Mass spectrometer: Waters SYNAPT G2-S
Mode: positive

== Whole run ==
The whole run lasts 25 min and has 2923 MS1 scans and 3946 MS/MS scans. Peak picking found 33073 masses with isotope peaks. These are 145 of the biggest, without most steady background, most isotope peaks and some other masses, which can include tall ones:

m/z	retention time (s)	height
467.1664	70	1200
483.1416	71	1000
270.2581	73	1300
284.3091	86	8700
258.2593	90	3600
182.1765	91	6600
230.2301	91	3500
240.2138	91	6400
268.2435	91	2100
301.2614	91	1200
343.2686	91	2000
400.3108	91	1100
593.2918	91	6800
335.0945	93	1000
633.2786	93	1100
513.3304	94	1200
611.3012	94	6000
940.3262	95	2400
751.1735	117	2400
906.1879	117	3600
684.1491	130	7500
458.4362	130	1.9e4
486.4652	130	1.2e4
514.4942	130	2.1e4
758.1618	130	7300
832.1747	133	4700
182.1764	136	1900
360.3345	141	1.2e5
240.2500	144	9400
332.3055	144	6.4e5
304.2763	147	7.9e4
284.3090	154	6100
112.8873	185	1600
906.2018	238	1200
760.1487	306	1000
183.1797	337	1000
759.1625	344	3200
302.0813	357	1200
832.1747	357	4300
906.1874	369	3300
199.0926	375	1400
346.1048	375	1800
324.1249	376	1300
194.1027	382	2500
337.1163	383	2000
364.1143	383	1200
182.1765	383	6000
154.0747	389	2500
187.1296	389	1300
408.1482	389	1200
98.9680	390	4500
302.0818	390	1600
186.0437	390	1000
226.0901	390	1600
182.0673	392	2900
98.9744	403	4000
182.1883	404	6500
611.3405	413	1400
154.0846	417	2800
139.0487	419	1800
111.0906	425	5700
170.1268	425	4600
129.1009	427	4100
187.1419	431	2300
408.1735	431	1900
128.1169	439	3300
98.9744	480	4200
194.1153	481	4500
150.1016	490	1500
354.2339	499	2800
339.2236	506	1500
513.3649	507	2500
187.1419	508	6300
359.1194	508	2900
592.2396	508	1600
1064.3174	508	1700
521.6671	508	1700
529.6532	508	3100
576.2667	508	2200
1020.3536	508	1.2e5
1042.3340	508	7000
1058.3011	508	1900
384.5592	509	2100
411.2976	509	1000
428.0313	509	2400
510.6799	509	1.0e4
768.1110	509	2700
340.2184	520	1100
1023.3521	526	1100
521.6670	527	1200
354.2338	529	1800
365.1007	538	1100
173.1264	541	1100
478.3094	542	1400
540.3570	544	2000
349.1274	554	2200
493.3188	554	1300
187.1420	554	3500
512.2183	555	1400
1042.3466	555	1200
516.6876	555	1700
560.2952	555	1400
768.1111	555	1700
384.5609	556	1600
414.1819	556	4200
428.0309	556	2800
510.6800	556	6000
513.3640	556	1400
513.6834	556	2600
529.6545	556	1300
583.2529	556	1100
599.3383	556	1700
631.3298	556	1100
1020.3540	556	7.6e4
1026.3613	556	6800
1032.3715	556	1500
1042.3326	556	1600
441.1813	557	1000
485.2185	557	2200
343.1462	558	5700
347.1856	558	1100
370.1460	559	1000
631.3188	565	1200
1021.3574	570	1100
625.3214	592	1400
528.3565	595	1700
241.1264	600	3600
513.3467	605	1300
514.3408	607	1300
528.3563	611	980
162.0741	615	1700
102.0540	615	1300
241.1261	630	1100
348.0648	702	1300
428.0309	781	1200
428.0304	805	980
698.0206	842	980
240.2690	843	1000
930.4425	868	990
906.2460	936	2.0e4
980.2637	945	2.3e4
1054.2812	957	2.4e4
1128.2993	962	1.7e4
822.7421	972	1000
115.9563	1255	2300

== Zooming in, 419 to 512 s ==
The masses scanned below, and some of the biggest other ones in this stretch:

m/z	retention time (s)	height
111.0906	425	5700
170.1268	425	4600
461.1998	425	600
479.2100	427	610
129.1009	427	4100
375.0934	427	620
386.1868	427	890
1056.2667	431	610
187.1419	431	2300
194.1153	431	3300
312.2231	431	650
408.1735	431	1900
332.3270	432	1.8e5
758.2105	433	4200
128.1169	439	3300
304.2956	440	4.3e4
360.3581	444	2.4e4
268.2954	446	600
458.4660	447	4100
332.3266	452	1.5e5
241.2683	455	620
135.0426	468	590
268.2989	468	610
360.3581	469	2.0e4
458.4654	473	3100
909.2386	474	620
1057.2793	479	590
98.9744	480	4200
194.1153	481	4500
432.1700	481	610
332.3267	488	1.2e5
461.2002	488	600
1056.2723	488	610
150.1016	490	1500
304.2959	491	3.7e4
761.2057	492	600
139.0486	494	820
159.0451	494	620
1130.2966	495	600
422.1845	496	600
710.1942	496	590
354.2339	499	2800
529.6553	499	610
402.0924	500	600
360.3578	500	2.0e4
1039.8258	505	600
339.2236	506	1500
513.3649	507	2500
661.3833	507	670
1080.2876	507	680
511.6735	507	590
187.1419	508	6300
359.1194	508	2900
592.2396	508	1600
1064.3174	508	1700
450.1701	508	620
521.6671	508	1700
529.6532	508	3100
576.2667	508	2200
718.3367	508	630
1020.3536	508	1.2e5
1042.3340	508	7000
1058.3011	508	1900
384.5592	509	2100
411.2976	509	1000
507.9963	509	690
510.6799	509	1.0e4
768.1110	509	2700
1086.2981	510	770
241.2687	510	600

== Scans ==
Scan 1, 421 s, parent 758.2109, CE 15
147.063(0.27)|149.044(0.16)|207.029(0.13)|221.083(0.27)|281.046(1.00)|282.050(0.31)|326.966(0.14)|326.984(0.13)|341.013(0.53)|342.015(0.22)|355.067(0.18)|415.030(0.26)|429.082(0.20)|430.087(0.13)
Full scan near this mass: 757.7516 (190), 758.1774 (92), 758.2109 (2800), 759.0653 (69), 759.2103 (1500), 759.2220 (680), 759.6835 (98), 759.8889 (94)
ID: Likely siloxane background ion. Estimated probability 0.95.

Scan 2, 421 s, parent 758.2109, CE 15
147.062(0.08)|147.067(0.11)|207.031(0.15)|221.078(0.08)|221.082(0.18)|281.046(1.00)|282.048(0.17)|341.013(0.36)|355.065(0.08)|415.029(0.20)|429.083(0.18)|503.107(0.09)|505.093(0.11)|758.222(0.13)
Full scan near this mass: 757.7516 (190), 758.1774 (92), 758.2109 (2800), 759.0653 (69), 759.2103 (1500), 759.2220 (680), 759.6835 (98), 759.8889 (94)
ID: Likely siloxane background ion. A better scan would help confirm this. Estimated probability 0.92.

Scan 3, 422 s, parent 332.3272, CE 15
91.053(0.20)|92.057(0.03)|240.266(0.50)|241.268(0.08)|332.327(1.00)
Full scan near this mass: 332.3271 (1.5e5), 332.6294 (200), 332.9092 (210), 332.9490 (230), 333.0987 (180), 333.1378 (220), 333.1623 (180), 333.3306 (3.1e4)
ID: Likely Benzyl-dimethyl-tetradecylammonium, CCCCCCCCCCCCCC[N+](C)(C)Cc1ccccc1 or a close isomer (C23H42N, [M]+). Estimated probability 0.90. Likely class: Benzene and substituted derivatives. A better scan would help confirm this.
Peak formulas, by exact mass:
  91.053 C7H7+
  240.266 C16H34N+
  332.327 C23H42N+ precursor

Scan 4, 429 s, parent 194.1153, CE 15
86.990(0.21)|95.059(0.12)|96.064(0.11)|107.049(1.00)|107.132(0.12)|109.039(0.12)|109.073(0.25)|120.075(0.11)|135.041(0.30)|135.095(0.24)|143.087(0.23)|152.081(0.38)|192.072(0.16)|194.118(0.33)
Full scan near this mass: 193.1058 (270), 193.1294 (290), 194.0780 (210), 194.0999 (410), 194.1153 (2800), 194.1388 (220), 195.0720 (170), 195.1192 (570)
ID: Tentative composition C11H16NO2+. A better scan would help confirm this. Some main peaks are unassigned, so the spectrum may be mixed.

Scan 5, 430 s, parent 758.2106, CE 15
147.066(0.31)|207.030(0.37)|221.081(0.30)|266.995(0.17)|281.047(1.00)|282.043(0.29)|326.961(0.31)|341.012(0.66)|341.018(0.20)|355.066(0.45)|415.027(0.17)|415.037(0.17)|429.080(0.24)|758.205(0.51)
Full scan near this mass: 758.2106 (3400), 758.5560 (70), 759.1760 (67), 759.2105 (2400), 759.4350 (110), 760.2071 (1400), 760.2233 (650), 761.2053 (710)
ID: Likely siloxane background ion. A better scan would help confirm this. Estimated probability 0.93.

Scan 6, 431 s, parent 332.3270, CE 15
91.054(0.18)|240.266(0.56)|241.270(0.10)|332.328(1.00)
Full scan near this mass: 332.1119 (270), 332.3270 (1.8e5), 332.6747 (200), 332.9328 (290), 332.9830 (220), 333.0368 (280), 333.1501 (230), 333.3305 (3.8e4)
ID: Likely Benzyl-dimethyl-tetradecylammonium, CCCCCCCCCCCCCC[N+](C)(C)Cc1ccccc1 or a close isomer (C23H42N, [M]+). Estimated probability 0.90. Likely class: Benzene and substituted derivatives. A better scan would help confirm this.
Peak formulas, by exact mass:
  91.054 C7H7+
  240.266 C16H34N+
  332.328 C23H42N+ precursor

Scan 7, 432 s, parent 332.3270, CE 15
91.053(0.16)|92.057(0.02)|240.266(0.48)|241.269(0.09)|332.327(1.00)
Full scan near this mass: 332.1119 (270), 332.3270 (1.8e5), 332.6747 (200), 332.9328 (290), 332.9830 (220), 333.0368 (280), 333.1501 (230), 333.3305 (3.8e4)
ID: Likely Benzyl-dimethyl-tetradecylammonium, CCCCCCCCCCCCCC[N+](C)(C)Cc1ccccc1 or a close isomer (C23H42N, [M]+). Estimated probability 0.90. Likely class: Benzene and substituted derivatives. A better scan would help confirm this.
Peak formulas, by exact mass:
  91.053 C7H7+
  240.266 C16H34N+
  332.327 C23H42N+ precursor

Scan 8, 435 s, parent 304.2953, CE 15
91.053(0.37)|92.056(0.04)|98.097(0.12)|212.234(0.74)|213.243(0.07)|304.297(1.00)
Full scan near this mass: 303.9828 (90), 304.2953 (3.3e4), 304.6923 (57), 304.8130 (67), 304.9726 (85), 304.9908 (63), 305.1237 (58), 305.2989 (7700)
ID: Likely Benzododecinium, CCCCCCCCCCCC[N+](C)(C)Cc1ccccc1 or a close isomer (C21H38N, [M]+). Estimated probability 0.82. Likely class: Benzene and substituted derivatives. A better scan would help confirm this.
Peak formulas, by exact mass:
  91.053 C7H7+
  98.097 C6H12N+
  212.234 C14H30N+
  304.297 C21H38N+ precursor

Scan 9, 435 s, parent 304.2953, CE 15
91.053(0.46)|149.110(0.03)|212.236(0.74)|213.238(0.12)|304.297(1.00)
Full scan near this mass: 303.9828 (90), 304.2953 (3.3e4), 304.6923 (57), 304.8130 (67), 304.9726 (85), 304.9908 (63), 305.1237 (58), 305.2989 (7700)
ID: Likely Benzododecinium, CCCCCCCCCCCC[N+](C)(C)Cc1ccccc1 or a close isomer (C21H38N, [M]+). Estimated probability 0.86. Likely class: Benzene and substituted derivatives. A better scan would help confirm this.
Peak formulas, by exact mass:
  91.053 C7H7+
  212.236 C14H30N+
  304.297 C21H38N+ precursor

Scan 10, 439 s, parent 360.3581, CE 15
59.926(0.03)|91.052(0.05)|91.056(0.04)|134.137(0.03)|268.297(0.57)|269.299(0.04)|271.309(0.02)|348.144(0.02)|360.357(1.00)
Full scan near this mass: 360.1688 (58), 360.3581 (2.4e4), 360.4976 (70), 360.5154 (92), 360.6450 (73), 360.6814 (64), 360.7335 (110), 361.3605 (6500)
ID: Tentatively Cetalkonium, CCCCCCCCCCCCCCCC[N+](C)(C)Cc1ccccc1 or a related isomer (C25H46N, [M]+). Estimated probability 0.61.
Peak formulas, by exact mass:
  91.052 C7H7+
  91.056 C7H7+
  268.297 C18H38N+
  360.357 C25H46N+ precursor

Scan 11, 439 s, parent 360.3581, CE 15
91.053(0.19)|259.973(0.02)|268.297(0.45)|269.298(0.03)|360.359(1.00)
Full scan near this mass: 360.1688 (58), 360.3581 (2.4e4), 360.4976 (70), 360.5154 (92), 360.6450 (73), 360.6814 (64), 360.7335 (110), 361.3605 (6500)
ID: Likely Cetalkonium, CCCCCCCCCCCCCCCC[N+](C)(C)Cc1ccccc1 or a close isomer (C25H46N, [M]+). A better scan would help confirm this. Estimated probability 0.77.
Peak formulas, by exact mass:
  91.053 C7H7+
  268.297 C18H38N+
  360.359 C25H46N+ precursor

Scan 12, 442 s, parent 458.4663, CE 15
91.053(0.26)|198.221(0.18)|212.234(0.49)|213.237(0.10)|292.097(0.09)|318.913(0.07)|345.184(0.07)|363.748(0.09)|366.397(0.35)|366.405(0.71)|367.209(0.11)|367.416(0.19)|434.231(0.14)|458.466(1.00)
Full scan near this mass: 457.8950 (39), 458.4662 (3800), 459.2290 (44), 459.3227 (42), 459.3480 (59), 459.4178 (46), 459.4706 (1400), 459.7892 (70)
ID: Tentatively benzyl-didodecyl-methylazanium, CCCCCCCCCCCC[N+](C)(CCCCCCCCCCCC)Cc1ccccc1 or a related isomer (C32H60N, [M]+). A better scan would help confirm this. Estimated probability 0.62.
Peak formulas, by exact mass:
  91.053 C7H7+
  198.221 C13H28N+
  212.234 C14H30N+
  366.405 C25H52N+
  458.466 C32H60N+ precursor

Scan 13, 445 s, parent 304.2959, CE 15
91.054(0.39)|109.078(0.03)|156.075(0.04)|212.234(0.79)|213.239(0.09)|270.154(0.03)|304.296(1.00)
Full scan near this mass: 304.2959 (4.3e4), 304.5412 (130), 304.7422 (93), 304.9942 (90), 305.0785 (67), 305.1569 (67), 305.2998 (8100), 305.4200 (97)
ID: Likely Benzododecinium, CCCCCCCCCCCC[N+](C)(C)Cc1ccccc1 or a close isomer (C21H38N, [M]+). Estimated probability 0.88. Likely class: Benzene and substituted derivatives. A better scan would help confirm this.
Peak formulas, by exact mass:
  91.054 C7H7+
  212.234 C14H30N+
  304.296 C21H38N+ precursor

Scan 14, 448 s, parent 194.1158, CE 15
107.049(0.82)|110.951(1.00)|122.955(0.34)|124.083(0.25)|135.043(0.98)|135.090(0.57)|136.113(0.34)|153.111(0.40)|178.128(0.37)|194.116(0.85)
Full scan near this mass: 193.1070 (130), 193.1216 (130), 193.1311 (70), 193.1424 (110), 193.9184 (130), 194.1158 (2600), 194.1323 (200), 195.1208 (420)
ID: Tentative composition C11H16NO2+. A better scan would help confirm this.

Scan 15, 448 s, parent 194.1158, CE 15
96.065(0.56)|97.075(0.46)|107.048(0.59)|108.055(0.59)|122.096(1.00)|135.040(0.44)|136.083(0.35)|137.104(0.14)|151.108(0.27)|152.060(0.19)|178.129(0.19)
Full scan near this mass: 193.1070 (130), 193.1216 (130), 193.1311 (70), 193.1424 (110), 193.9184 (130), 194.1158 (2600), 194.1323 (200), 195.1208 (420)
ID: Tentative formulas, best first: C11H16NO2+, score 0.38.

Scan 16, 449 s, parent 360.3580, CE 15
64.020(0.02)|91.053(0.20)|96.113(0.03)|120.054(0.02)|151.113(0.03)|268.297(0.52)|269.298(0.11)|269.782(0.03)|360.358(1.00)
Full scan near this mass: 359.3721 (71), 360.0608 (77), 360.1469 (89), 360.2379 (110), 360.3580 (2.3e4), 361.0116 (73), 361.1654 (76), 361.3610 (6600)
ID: Likely Cetalkonium, CCCCCCCCCCCCCCCC[N+](C)(C)Cc1ccccc1 or a close isomer (C25H46N, [M]+). Estimated probability 0.79. Likely class: Benzene and substituted derivatives. A better scan would help confirm this.
Peak formulas, by exact mass:
  91.053 C7H7+
  268.297 C18H38N+
  360.358 C25H46N+ precursor

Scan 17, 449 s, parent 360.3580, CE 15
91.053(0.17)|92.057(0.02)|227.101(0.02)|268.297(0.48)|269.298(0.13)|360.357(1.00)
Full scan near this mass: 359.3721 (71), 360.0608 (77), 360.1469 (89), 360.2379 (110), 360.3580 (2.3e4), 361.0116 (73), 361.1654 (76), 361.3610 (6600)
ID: Likely Cetalkonium, CCCCCCCCCCCCCCCC[N+](C)(C)Cc1ccccc1 or a close isomer (C25H46N, [M]+). Estimated probability 0.83. Likely class: Benzene and substituted derivatives. A better scan would help confirm this.
Peak formulas, by exact mass:
  91.053 C7H7+
  268.297 C18H38N+
  360.357 C25H46N+ precursor

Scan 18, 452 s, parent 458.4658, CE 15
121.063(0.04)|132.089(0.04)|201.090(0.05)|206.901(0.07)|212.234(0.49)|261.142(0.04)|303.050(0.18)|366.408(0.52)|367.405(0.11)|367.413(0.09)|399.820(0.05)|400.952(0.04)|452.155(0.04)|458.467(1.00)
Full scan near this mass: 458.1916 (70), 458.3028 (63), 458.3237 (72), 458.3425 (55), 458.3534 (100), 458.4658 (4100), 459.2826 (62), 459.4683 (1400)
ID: Tentative composition C32H60N+. A better scan would help confirm this. Estimated probability 0.72.
Possible structures for C32H60N [M]+ (probability):
  benzyl-didodecyl-methylazanium, CCCCCCCCCCCC[N+](C)(CCCCCCCCCCCC)Cc1ccccc1 0.32
  benzyl-propyl-di(undecyl)azanium, CCCCCCCCCCC[N+](CCC)(CCCCCCCCCCC)Cc1ccccc1 0.03
  none of these 0.65
Peak formulas, by exact mass:
  212.234 C14H30N+
  366.408 C25H52N+
  458.467 C32H60N+ precursor

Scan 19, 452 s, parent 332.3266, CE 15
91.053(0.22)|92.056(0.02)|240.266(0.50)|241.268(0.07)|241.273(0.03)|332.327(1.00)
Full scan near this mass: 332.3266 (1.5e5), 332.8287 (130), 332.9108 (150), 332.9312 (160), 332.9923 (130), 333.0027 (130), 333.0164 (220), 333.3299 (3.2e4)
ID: Likely Benzyl-dimethyl-tetradecylammonium, CCCCCCCCCCCCCC[N+](C)(C)Cc1ccccc1 or a close isomer (C23H42N, [M]+). Estimated probability 0.90. Likely class: Benzene and substituted derivatives. A better scan would help confirm this.
Peak formulas, by exact mass:
  91.053 C7H7+
  240.266 C16H34N+
  332.327 C23H42N+ precursor

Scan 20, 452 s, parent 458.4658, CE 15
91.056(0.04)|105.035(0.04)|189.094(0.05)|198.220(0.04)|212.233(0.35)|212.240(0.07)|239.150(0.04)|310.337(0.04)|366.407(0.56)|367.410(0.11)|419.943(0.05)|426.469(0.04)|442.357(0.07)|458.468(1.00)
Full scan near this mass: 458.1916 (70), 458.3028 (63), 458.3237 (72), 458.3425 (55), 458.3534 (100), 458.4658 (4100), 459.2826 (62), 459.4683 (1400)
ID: Tentative composition C32H60N+. A better scan would help confirm this.

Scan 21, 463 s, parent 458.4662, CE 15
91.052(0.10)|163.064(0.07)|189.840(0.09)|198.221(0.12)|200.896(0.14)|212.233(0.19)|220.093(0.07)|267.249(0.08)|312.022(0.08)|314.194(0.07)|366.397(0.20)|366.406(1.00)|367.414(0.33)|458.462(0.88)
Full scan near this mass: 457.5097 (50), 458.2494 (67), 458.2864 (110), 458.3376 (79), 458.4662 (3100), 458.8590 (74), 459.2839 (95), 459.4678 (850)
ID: Tentative formulas, best first: C32H60N+, score 0.10.

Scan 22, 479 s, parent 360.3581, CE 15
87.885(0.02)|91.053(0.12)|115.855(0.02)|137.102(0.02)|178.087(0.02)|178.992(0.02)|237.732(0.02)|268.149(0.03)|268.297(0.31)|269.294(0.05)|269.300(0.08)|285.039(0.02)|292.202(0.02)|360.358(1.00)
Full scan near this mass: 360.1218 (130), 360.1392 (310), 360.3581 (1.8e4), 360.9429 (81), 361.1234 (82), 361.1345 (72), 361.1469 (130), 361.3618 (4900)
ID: Tentatively Cetalkonium, CCCCCCCCCCCCCCCC[N+](C)(C)Cc1ccccc1 or a related isomer (C25H46N, [M]+). Estimated probability 0.61.
Peak formulas, by exact mass:
  91.053 C7H7+
  268.297 C18H38N+
  360.358 C25H46N+ precursor

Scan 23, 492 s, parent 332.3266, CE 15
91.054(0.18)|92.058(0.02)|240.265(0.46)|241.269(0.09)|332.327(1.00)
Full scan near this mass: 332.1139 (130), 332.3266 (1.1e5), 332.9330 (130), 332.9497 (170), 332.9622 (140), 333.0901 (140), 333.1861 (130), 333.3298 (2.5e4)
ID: Benzyl-dimethyl-tetradecylammonium, CCCCCCCCCCCCCC[N+](C)(C)Cc1ccccc1 or a close isomer (C23H42N, [M]+). Estimated probability 0.90. Likely class: Benzene and substituted derivatives. A better scan would help confirm this.
Peak formulas, by exact mass:
  91.054 C7H7+
  240.265 C16H34N+
  332.327 C23H42N+ precursor

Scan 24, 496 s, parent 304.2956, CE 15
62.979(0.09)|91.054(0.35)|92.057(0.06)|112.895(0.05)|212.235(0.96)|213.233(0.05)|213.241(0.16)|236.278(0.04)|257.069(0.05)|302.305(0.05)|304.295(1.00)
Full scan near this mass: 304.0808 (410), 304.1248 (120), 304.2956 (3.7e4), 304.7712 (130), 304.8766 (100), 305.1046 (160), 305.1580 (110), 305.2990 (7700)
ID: Likely Benzododecinium, CCCCCCCCCCCC[N+](C)(C)Cc1ccccc1 or a close isomer (C21H38N, [M]+). Estimated probability 0.88. Likely class: Benzene and substituted derivatives. A better scan would help confirm this.
Peak formulas, by exact mass:
  91.054 C7H7+
  212.235 C14H30N+
  304.295 C21H38N+ precursor

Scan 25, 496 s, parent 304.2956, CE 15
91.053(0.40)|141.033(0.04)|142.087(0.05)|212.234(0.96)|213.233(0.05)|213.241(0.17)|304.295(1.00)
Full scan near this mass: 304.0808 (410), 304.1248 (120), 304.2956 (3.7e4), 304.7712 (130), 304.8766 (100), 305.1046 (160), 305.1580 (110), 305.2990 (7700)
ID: Tentative composition C21H38N+. A better scan would help confirm this.

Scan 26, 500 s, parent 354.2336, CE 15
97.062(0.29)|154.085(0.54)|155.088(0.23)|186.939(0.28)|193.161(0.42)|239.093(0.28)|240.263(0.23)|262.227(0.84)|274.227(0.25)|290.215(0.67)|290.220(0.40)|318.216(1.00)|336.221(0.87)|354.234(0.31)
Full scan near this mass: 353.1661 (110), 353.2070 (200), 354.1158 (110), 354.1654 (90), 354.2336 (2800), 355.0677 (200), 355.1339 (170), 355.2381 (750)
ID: Precursor loses H2O to 336.221, CH2O2 + H2O to 290.215.

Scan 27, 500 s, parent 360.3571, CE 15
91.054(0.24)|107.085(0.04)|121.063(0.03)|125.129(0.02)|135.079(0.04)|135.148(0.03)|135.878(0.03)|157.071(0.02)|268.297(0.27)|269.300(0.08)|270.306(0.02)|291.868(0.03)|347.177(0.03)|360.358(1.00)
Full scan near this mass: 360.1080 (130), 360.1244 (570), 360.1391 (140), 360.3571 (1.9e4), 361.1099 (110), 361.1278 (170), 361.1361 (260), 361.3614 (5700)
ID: Tentatively Cetalkonium, CCCCCCCCCCCCCCCC[N+](C)(C)Cc1ccccc1 or a related isomer (C25H46N, [M]+). Estimated probability 0.58. Likely class: Benzene and substituted derivatives. A better scan would help confirm this.
Peak formulas, by exact mass:
  91.054 C7H7+
  107.085 C8H11+
  268.297 C18H38N+
  360.358 C25H46N+ precursor

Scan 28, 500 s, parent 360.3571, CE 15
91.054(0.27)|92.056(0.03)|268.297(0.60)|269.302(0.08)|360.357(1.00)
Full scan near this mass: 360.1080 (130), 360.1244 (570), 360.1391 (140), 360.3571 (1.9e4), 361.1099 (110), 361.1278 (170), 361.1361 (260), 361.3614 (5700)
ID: Tentatively Cetalkonium, CCCCCCCCCCCCCCCC[N+](C)(C)Cc1ccccc1 or a related isomer (C25H46N, [M]+). Estimated probability 0.58. Likely class: Benzene and substituted derivatives. A better scan would help confirm this.
Peak formulas, by exact mass:
  91.054 C7H7+
  268.297 C18H38N+
  360.357 C25H46N+ precursor

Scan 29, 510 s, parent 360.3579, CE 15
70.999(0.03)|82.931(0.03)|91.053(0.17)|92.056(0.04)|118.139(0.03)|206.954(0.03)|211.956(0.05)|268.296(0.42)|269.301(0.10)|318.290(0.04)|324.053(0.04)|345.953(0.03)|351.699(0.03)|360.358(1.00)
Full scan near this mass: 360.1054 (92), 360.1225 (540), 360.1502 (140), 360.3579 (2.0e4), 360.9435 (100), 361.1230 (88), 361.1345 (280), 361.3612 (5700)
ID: Tentatively Cetalkonium, CCCCCCCCCCCCCCCC[N+](C)(C)Cc1ccccc1 or a related isomer (C25H46N, [M]+). Estimated probability 0.57. Likely class: Benzene and substituted derivatives. A better scan would help confirm this.
Peak formulas, by exact mass:
  91.053 C7H7+
  268.296 C18H38N+
  360.358 C25H46N+ precursor

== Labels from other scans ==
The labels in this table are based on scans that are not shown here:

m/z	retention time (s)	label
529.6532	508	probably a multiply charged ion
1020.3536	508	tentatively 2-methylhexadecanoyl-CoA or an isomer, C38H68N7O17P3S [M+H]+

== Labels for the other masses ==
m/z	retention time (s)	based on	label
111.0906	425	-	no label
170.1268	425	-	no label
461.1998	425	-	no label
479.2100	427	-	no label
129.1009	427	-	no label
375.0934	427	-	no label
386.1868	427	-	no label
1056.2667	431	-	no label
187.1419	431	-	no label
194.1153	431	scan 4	tentatively C11H16NO2+ (the spectrum may be mixed)
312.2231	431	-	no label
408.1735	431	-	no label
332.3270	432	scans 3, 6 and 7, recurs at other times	likely Benzyl-dimethyl-tetradecylammonium or an isomer, C23H42N [M]+, usually a lab contaminant (perhaps background, or a peak's tail)
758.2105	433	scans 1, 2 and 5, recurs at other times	probably a siloxane background ion (perhaps background, or a peak's tail)
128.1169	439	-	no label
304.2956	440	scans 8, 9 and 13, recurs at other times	likely Benzododecinium or an isomer, C21H38N [M]+, usually a lab contaminant (perhaps background, or a peak's tail)
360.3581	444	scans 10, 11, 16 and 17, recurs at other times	likely Cetalkonium or an isomer, C25H46N [M]+, usually a lab contaminant (perhaps background, or a peak's tail)
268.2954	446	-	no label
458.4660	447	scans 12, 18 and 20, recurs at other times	tentatively benzyl-didodecyl-methylazanium or an isomer, C32H60N [M]+, usually a lab contaminant (perhaps background, or a peak's tail)
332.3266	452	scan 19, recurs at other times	likely Benzyl-dimethyl-tetradecylammonium or an isomer, C23H42N [M]+, usually a lab contaminant (perhaps background, or a peak's tail)
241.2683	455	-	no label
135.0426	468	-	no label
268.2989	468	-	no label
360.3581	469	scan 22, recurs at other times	tentatively Cetalkonium or an isomer, C25H46N [M]+, usually a lab contaminant (perhaps background, or a peak's tail)
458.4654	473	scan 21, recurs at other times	no label (perhaps background, or a peak's tail)
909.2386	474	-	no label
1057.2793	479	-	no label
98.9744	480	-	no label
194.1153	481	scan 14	tentatively C11H16NO2+
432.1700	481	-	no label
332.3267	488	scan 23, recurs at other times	likely Benzyl-dimethyl-tetradecylammonium or an isomer, C23H42N [M]+, usually a lab contaminant (perhaps background, or a peak's tail)
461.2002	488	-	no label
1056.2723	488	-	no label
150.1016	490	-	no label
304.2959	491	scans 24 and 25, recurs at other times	likely Benzododecinium or an isomer, C21H38N [M]+, usually a lab contaminant (perhaps background, or a peak's tail)
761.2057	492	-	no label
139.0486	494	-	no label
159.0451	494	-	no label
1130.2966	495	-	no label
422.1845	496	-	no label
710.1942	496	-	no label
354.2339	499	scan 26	no label
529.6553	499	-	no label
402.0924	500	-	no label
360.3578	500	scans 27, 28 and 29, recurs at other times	tentatively Cetalkonium or an isomer, C25H46N [M]+, usually a lab contaminant (perhaps background, or a peak's tail)
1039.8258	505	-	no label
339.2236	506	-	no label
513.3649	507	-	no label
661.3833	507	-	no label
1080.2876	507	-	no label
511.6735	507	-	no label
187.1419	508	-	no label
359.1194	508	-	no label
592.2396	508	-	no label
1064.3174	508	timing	probably [M+2Na-H]+ of the molecule that gives 1020.3536 (tentatively 2-methylhexadecanoyl-CoA or an isomer)
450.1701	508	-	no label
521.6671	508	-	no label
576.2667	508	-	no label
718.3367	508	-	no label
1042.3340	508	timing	probably [M+Na]+ of the molecule that gives 1020.3536 (tentatively 2-methylhexadecanoyl-CoA or an isomer)
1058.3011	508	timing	probably [M+K]+ of the molecule that gives 1020.3536 (tentatively 2-methylhexadecanoyl-CoA or an isomer)
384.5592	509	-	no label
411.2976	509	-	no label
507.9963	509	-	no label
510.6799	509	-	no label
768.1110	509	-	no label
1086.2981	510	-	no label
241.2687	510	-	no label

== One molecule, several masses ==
- At 508 s, 4 masses probably come from one molecule, tentatively 2-methylhexadecanoyl-CoA or an isomer (C38H68N7O17P3S): 1020.3536 [M+H]+, 1042.3340 [M+Na]+, 1058.3011 [M+K]+ and 1064.3174 [M+2Na-H]+.